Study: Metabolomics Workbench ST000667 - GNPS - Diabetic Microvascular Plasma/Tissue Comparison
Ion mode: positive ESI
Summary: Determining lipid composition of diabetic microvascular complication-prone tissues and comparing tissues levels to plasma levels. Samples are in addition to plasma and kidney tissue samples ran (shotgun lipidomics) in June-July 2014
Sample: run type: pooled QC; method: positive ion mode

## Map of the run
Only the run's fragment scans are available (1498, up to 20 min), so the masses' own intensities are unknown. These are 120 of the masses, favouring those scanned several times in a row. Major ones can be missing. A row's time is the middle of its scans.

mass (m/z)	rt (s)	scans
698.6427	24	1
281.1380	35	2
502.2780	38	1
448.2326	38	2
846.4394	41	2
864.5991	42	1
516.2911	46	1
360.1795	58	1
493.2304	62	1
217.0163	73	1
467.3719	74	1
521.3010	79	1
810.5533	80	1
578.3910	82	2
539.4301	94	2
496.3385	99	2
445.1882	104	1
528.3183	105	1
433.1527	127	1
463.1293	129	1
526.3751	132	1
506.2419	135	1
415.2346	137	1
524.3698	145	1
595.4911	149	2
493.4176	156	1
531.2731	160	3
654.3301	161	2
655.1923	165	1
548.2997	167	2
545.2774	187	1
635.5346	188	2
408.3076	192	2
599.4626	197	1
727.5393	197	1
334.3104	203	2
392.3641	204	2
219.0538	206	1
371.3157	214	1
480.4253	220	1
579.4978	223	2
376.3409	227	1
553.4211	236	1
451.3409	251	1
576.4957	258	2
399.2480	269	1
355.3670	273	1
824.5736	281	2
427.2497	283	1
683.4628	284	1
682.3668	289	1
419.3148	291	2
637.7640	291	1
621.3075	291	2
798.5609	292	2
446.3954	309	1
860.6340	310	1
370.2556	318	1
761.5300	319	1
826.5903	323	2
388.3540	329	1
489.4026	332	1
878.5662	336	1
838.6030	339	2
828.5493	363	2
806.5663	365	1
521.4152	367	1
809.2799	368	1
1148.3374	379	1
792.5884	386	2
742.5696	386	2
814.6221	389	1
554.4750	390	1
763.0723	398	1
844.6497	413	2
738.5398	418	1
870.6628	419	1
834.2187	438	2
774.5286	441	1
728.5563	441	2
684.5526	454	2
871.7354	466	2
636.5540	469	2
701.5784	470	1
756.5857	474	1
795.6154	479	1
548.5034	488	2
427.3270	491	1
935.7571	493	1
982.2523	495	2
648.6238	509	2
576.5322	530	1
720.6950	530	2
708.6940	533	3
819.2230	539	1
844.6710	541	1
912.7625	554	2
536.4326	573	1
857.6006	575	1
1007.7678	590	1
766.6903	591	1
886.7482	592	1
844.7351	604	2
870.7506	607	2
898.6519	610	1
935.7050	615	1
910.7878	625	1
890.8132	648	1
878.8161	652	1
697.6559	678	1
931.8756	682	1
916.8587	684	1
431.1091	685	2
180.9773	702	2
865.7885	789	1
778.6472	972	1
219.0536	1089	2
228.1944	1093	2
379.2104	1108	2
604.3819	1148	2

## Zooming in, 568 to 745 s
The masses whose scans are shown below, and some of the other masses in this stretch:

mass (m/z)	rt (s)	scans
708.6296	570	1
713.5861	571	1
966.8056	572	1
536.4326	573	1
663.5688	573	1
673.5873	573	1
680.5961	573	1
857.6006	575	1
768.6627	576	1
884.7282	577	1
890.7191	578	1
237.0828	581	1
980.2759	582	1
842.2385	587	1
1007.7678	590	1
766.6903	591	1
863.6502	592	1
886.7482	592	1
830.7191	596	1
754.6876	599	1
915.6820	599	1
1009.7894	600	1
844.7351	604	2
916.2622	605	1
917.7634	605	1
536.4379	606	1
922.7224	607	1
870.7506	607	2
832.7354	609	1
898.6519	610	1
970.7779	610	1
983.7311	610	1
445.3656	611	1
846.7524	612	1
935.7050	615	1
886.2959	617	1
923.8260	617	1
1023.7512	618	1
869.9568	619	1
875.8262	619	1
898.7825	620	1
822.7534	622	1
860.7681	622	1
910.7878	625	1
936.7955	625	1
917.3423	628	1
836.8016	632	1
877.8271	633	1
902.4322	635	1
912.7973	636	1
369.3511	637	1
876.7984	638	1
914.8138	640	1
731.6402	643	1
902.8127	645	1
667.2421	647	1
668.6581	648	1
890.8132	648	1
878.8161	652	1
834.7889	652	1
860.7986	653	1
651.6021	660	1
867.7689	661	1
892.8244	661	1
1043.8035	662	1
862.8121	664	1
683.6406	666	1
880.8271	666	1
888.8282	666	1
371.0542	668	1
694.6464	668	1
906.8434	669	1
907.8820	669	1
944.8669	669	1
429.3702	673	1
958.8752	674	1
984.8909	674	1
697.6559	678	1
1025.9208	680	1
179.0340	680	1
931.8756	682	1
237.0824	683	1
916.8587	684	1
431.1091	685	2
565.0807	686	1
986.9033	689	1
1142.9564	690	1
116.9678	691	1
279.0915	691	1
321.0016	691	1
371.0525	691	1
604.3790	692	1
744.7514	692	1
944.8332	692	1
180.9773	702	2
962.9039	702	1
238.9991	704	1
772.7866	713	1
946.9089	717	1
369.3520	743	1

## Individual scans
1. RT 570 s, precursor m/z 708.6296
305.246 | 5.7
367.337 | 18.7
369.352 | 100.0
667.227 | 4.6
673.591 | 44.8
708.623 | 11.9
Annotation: C47H82NO3+; most likely C47H78O3 as [M+NH4]+. No structure assigned. Estimated probability 0.98. Class: Steroids and steroid derivatives.
Peak assignments: 367.337: C27H43+; 369.352: C27H45+; 673.591: C47H77O2+ (H2O + NH3 lost); 708.623: precursor

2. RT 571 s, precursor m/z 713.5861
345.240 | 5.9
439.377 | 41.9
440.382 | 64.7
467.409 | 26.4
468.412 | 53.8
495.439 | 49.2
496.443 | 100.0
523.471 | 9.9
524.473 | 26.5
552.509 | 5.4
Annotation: Comes out with scan 1, and together they fit one molecule, C47H78O3, as [M+NH4]+ there and [M+Na]+ here. So this ion is probably C47H78NaO3+.

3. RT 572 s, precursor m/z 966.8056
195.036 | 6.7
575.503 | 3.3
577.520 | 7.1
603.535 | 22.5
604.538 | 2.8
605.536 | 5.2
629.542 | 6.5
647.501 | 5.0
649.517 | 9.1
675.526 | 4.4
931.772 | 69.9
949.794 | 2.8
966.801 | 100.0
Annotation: Tentative composition C61H106NO7+. The selected precursor is its M+2 isotope peak.

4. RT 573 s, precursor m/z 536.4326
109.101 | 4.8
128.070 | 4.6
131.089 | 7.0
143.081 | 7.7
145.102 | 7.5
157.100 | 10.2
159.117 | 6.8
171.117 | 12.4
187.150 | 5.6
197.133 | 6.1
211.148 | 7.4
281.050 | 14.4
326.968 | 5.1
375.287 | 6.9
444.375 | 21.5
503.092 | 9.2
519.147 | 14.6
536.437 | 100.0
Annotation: Fragments with one fitting formula: 171.117 C13H15+, 159.117 C12H15+, 145.102 C11H13+, 143.081 C6H11N2O2+, 109.101 C8H13+. Formula: undetermined. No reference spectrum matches.

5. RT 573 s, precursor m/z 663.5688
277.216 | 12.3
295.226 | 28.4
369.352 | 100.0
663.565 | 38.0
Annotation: C45H75O3+; most likely C45H74O3 as [M+H]+. No structure assigned. Estimated probability 1.00. Class: Steroids and steroid derivatives.
Peak assignments: 277.216: C18H29O2+; 369.352: C27H45+
Structure candidates for C45H74O3 [M+H]+, most likely first: CCCCCc1oc(CCCCCCC(=O)OC2CCC3(C)C(=CCC4C3CCC3(C)C(C(C)CCCC(C)C)CCC43)C2)c(C)c1C 14%; something else 86%

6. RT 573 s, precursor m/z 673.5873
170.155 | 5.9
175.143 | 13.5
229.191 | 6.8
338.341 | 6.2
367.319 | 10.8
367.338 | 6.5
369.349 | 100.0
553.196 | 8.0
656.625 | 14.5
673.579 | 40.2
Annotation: Appears at about the same time as scan 1, and the two masses fit one molecule, C47H78O3, as [M+NH4]+ there and [M+H-H2O]+ here. The ion is then C47H77O2+.

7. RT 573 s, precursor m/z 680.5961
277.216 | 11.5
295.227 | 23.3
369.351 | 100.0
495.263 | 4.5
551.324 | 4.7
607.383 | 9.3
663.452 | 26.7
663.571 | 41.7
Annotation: Comes out with scan 5, and the two masses fit one molecule, C45H74O3, as [M+H]+ there and [M+NH4]+ here. So this ion is probably C45H78NO3+.
Peak assignments: 277.216: C18H29O2+; 295.227: C18H31O3+; 369.351: C27H45+; 663.571: C45H75O3+ (NH3 lost)
Structure candidates for C45H74O3 [M+NH4]+, most likely first: CCCCCc1oc(CCCCCCC(=O)OC2CCC3(C)C(=CCC4C3CCC3(C)C(C(C)CCCC(C)C)CCC43)C2)c(C)c1C 14%; CCCc1oc(CCCCCCCCC(=O)OC2CCC3(C)C(=CCC4C3CCC3(C)C(C(C)CCCC(C)C)CCC43)C2)c(C)c1C 10%; something else 76%

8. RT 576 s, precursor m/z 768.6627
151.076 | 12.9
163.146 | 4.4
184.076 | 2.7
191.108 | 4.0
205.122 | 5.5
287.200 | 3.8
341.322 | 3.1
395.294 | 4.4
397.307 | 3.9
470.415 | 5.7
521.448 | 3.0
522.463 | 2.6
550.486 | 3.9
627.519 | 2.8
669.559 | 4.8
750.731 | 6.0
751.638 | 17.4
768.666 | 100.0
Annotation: Tentative composition C53H86NO2+. Estimated probability 0.52.
Peak assignments: 151.076: C9H11O2+; 184.076: C12H10NO+; 191.108: C12H15O2+; 205.122: C13H17O2+; 287.200: C19H27O2+; 341.322: C25H41+; 395.294: C27H39O2+; 470.415: C32H54O2+•; 627.519: C44H67O2+; 669.559: C47H73O2+ (C6H13N lost); 751.638: C53H83O2+ (NH3 lost); 768.666: precursor

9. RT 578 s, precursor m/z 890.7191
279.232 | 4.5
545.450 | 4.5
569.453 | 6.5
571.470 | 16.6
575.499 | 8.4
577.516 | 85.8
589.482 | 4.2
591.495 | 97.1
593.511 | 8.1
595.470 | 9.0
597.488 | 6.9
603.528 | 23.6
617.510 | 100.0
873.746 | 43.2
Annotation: The ion is C57H96NO6+. This scan alone may not settle the call.

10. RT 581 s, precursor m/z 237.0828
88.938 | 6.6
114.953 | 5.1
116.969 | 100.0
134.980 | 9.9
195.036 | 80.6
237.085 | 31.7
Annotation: Likely inorganic or metal-containing ion. Estimated probability 0.93.

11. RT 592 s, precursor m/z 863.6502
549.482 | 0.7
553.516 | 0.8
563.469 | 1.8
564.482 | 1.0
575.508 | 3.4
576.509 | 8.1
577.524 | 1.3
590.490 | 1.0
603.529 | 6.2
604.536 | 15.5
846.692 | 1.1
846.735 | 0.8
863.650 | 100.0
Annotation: Tentative composition C53H92KO6+.
Peak assignments: 549.482: C37H66K+; 553.516: C37H70K+; 563.469: C35H63O5+; 575.508: C37H67O4+; 576.509: C39H69K+•; 577.524: C37H69O4+; 603.529: C41H72K+; 604.536: C41H73K+•; 863.650: precursor

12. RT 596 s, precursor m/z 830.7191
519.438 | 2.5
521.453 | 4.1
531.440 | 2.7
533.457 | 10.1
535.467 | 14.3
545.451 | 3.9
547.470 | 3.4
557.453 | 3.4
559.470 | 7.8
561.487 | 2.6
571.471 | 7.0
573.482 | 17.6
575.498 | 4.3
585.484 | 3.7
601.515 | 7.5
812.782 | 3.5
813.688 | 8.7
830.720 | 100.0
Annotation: The ion is C52H96NO6+. This scan alone may not settle the call.

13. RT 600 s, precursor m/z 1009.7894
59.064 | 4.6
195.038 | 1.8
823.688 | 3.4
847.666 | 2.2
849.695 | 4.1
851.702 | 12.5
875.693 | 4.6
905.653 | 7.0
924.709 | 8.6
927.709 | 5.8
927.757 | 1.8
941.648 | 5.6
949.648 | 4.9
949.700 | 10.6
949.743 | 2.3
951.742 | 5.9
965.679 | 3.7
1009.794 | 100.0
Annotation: Tentative composition C65H105N2O6+. Another ion of the same compound would help confirm this. Estimated probability 0.74.
Peak assignments: 823.688: C53H91O6+; 847.666: C58H87O4+; 851.702: C57H91N2O3+; 924.709: C60H94NO6+ (C5H11N lost); 927.709: C63H93NO4+•; 949.743: C62H97N2O5+ (C3H8O lost); 951.742: C63H99O6+ (C2H6N2 lost); 1009.794: precursor

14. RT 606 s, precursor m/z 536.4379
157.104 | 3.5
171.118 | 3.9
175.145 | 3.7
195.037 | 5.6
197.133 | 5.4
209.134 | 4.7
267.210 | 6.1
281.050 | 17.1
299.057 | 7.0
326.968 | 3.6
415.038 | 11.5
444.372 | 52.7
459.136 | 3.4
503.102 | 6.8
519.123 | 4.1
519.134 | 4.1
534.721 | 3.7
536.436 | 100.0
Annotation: Fragments with one fitting formula: 171.118 C13H15+. Formula: undetermined. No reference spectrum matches.

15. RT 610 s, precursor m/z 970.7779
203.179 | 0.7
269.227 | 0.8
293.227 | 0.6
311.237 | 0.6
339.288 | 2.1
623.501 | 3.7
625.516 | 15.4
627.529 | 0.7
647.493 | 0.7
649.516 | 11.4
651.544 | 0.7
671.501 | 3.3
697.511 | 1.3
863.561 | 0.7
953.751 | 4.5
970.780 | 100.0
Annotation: Tentative composition C61H105NNaO6+. Another ion of the same compound would help confirm this. Estimated probability 0.79.
Peak assignments: 203.179: C15H23+; 269.227: C20H29+; 293.227: C22H29+; 339.288: C19H40NaO3+; 623.501: C39H68NaO4+; 625.516: C39H70NaO4+; 649.516: C41H70NaO4+; 671.501: C43H68NaO4+; 970.780: precursor

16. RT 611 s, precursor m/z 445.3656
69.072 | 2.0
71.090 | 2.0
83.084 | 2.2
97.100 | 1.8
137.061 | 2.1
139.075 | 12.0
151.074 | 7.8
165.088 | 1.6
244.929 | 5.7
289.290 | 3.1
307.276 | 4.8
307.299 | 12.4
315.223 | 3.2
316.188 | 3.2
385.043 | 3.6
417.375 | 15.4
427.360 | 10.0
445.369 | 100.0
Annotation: Tentative composition C29H49O3+. Estimated probability 0.80.
Peak assignments: 137.061: C8H9O2+; 139.075: C8H11O2+; 289.290: C21H37+; 307.299: C21H39O+; 417.375: C28H49O2+ (CO lost); 427.360: C29H47O2+ (H2O lost); 445.369: precursor
Structure candidates for C29H48O3 [M+H]+, most likely first: b-hydroxy-4b-methyl-5a-cholest-7-ene-4a-carboxylate, CC(C)CCCC(C)C1CCC2C3=CCC4C(C)(CCC(O)C4(C)C(=O)O)C3CCC21C 16%; CCC(C(C)C)C(O)C(O)C(C)C1CCC2C3CC(=O)C45CC4CCC5(C)C3CCC12C 6%; CC(C)=CCCC(C)CCCC(C)CCCC(C)(O)CCC1=C(C)C(=O)C(C)=C(C)C1=O 5%; something else 73%

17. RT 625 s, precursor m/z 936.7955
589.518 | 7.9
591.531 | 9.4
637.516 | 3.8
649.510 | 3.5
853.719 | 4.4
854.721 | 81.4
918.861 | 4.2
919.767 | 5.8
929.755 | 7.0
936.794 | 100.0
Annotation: Formula: undetermined. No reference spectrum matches.

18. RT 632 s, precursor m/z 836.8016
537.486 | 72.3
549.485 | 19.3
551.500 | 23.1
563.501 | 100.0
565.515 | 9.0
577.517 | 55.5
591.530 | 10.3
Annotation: Tentative composition C53H106NO5+.

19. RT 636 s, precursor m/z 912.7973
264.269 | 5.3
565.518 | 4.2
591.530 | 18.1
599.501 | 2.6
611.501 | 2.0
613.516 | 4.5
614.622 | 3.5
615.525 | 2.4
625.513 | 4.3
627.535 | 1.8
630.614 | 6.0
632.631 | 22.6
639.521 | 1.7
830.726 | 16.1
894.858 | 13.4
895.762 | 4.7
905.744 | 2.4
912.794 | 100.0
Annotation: Formula: undetermined. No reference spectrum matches.

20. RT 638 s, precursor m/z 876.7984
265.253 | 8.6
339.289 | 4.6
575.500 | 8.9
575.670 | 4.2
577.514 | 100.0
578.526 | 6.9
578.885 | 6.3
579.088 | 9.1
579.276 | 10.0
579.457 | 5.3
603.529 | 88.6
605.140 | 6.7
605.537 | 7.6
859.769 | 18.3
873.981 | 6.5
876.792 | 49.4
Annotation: The ion is C55H106NO6+. This scan alone may not settle the call.

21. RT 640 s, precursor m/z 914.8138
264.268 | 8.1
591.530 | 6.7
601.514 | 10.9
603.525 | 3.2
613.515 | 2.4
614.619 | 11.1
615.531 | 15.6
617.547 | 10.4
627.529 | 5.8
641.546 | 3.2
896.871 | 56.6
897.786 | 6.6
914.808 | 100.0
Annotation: Formula: undetermined. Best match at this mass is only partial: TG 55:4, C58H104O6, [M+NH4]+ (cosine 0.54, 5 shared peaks).

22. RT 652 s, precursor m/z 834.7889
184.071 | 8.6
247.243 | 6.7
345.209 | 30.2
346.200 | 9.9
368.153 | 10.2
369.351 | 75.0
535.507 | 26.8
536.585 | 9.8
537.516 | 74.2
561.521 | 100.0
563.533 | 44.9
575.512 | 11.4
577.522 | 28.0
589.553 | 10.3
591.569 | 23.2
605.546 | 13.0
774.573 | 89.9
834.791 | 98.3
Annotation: The ion is C53H104NO5+. Estimated probability 0.90. Class: Glycerolipids. This scan alone may not settle the call.
Peak assignments: 247.243: C18H31+; 369.351: C27H45+; 535.507: C35H67O3+; 577.522: C37H69O4+; 591.569: C39H75O3+; 834.791: precursor

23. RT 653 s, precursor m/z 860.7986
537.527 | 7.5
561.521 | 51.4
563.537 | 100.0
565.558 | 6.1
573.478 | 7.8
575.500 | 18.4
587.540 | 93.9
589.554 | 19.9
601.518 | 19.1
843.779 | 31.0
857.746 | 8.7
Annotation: Tentative composition C55H106NO5+. This scan alone may not settle the call.

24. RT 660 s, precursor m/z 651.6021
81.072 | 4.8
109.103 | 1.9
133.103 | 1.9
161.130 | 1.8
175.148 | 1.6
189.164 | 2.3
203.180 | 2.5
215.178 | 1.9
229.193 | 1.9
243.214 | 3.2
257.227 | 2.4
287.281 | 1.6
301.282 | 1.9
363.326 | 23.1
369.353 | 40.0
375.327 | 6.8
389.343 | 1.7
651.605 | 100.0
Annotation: Tentatively the lipid CE 18:1 (C45H78O2, [M+H]+). Estimated probability 0.59.
Peak assignments: 175.148: C13H19+; 189.164: C14H21+; 203.180: C15H23+; 257.227: C19H29+; 363.326: C24H43O2+; 369.353: C27H45+; 375.327: C25H43O2+; 389.343: C26H45O2+; 651.605: precursor

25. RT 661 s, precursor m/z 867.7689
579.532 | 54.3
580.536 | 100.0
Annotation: Tentative composition C55H104NaO5+. Another ion of the same compound would help confirm this.

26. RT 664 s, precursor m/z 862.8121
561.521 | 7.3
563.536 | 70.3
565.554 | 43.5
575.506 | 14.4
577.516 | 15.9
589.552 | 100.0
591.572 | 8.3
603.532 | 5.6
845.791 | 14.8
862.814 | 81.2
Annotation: Tentative composition C55H106NO5+. The selected precursor is its M+2 isotope peak.

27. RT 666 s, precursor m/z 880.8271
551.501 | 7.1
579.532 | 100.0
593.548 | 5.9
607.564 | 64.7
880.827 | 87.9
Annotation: Tentative composition C55H108NO6+. The selected precursor is its M+2 isotope peak.

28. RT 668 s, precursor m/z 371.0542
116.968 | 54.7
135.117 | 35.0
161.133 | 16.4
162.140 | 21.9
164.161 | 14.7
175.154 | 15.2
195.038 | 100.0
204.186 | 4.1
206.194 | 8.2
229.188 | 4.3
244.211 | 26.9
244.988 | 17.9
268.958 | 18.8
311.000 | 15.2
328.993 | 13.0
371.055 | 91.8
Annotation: Likely metal adduct ion. This scan alone may not settle the call. Estimated probability 0.59.

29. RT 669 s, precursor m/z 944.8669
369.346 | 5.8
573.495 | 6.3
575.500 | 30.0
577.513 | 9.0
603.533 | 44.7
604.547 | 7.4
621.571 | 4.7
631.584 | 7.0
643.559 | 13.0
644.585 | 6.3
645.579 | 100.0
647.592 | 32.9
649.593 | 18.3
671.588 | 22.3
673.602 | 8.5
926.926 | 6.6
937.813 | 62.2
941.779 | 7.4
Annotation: Tentative composition C60H114NO6+.

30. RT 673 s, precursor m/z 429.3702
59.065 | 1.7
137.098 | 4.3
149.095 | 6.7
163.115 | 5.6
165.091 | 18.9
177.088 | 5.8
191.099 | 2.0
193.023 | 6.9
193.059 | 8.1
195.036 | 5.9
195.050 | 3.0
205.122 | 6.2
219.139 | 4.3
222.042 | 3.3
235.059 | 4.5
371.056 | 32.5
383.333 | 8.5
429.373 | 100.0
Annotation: Tentative composition C29H49O2+. This spectrum alone may not be enough to confirm it.

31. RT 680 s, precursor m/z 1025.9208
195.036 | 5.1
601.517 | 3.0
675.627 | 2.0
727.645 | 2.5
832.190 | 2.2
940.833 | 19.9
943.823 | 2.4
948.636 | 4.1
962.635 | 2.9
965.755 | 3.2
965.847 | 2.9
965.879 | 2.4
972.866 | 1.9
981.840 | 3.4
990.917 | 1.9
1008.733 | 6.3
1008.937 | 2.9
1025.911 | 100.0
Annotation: Tentative composition C65H121N2O6+. Another ion of the same compound would help confirm this. Estimated probability 0.80.
Peak assignments: 727.645: C47H85NO4+•; 940.833: C60H110NO6+ (C5H11N lost); 965.847: C62H111NO6+•; 965.879: C63H115NO5+•

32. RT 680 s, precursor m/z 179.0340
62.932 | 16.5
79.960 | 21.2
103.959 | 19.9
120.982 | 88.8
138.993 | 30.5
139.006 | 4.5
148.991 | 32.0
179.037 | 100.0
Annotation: Probably not a sample metabolite as such: iron adduct ion, FeC3H13N3O2+. Estimated probability 0.79.

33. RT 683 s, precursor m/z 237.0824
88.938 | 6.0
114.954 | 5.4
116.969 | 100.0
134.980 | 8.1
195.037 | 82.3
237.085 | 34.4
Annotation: Likely inorganic or metal-containing ion. Estimated probability 0.93.

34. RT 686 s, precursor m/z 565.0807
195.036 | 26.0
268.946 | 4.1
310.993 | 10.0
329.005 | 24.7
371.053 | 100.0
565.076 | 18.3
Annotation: Tentative formulas, best first: C16H27N2O16P2+, score 0.32. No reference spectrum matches.

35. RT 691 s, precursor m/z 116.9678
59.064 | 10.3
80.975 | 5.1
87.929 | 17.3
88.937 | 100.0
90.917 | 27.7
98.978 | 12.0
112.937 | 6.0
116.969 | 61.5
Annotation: Likely inorganic or metal-containing ion. Estimated probability 0.80.

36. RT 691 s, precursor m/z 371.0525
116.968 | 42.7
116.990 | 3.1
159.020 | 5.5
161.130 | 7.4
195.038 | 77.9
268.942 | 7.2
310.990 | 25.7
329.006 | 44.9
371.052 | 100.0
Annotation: Likely metal adduct ion. Estimated probability 0.78.

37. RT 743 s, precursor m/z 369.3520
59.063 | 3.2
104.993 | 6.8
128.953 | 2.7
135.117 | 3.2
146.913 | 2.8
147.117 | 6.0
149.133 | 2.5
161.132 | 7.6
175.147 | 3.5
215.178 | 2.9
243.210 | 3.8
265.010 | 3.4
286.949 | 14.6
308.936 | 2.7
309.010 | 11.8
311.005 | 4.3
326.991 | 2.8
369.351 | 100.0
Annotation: Tentative composition C27H45+. This spectrum alone may not be enough to confirm it.

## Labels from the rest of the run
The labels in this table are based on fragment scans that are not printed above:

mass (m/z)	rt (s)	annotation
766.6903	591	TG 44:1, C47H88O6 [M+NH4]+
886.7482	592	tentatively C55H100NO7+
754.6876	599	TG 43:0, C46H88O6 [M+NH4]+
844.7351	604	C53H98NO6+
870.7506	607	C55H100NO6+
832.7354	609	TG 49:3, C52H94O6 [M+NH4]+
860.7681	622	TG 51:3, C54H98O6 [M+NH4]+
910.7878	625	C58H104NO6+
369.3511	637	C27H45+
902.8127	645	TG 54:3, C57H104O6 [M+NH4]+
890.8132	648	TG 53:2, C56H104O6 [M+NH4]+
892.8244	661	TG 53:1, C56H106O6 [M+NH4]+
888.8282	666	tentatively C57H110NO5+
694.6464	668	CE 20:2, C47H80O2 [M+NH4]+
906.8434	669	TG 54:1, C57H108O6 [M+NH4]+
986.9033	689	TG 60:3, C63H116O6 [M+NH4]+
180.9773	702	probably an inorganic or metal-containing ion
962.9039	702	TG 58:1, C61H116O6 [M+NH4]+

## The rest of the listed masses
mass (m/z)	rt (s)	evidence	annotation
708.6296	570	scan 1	probably C47H78O3 [M+NH4]+
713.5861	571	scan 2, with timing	probably [M+Na]+ of the molecule that gives 708.6296 (C47H78O3)
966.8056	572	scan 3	perhaps an isotope peak of C61H106NO7+
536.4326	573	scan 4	unknown
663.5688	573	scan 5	probably C45H74O3 [M+H]+
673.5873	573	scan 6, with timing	probably [M+H-H2O]+ of the molecule that gives 708.6296 (C47H78O3)
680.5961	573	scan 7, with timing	probably [M+NH4]+ of the molecule that gives 663.5688 (C45H74O3)
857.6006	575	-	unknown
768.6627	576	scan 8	tentatively C53H86NO2+
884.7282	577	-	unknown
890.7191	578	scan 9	probably C57H96NO6+
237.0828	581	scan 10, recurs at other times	probably an inorganic or metal-containing ion (perhaps background, or a peak's tail)
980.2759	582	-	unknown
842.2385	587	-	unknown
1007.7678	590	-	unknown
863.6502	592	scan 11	tentatively C53H92KO6+
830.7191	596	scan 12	probably C52H96NO6+
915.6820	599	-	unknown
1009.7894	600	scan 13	tentatively C65H105N2O6+
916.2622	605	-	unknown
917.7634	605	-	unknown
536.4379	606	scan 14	unknown
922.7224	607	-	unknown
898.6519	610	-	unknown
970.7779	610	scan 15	tentatively C61H105NNaO6+
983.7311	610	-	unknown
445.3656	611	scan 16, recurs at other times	tentatively C29H49O3+ (perhaps background, or a peak's tail)
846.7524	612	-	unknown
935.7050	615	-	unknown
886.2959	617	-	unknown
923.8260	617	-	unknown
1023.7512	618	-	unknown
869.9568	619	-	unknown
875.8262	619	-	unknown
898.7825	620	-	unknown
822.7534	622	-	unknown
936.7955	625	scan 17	unknown
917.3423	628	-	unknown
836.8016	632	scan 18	tentatively C53H106NO5+
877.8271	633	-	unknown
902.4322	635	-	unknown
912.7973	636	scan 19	unknown
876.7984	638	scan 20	probably C55H106NO6+
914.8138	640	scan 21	unknown
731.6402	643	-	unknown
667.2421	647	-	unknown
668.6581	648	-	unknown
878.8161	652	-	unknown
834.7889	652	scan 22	probably C53H104NO5+
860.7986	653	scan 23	tentatively C55H106NO5+
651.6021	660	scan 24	tentatively CE 18:1, C45H78O2 [M+H]+
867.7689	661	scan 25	tentatively C55H104NaO5+
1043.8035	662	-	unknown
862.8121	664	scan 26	perhaps an isotope peak of C55H106NO5+
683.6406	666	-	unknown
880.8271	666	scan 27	perhaps an isotope peak of C55H108NO6+
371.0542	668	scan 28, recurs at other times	probably a metal adduct ion (perhaps background, or a peak's tail)
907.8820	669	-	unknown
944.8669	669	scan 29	tentatively C60H114NO6+
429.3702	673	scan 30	tentatively C29H49O2+
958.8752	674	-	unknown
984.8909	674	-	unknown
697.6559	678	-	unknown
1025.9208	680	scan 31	tentatively C65H121N2O6+
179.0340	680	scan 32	probably an iron adduct ion
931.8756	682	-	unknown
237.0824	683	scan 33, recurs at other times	probably an inorganic or metal-containing ion (perhaps background, or a peak's tail)
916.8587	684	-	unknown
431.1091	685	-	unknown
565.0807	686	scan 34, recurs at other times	unknown (perhaps background, or a peak's tail)
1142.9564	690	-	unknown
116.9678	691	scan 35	probably an inorganic or metal-containing ion
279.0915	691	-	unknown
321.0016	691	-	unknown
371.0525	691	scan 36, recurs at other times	probably a metal adduct ion (perhaps background, or a peak's tail)
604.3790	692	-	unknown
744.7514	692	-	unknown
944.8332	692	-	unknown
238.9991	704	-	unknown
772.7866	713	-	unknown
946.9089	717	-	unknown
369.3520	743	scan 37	tentatively C27H45+

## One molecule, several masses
- At 570 s, 3 masses probably come from one molecule, C47H78O3: 708.6296 [M+NH4]+, 713.5861 [M+Na]+ and 673.5873 [M+H-H2O]+.
- At 573 s, 2 masses probably come from one molecule, C45H74O3: 663.5688 [M+H]+ and 680.5961 [M+NH4]+.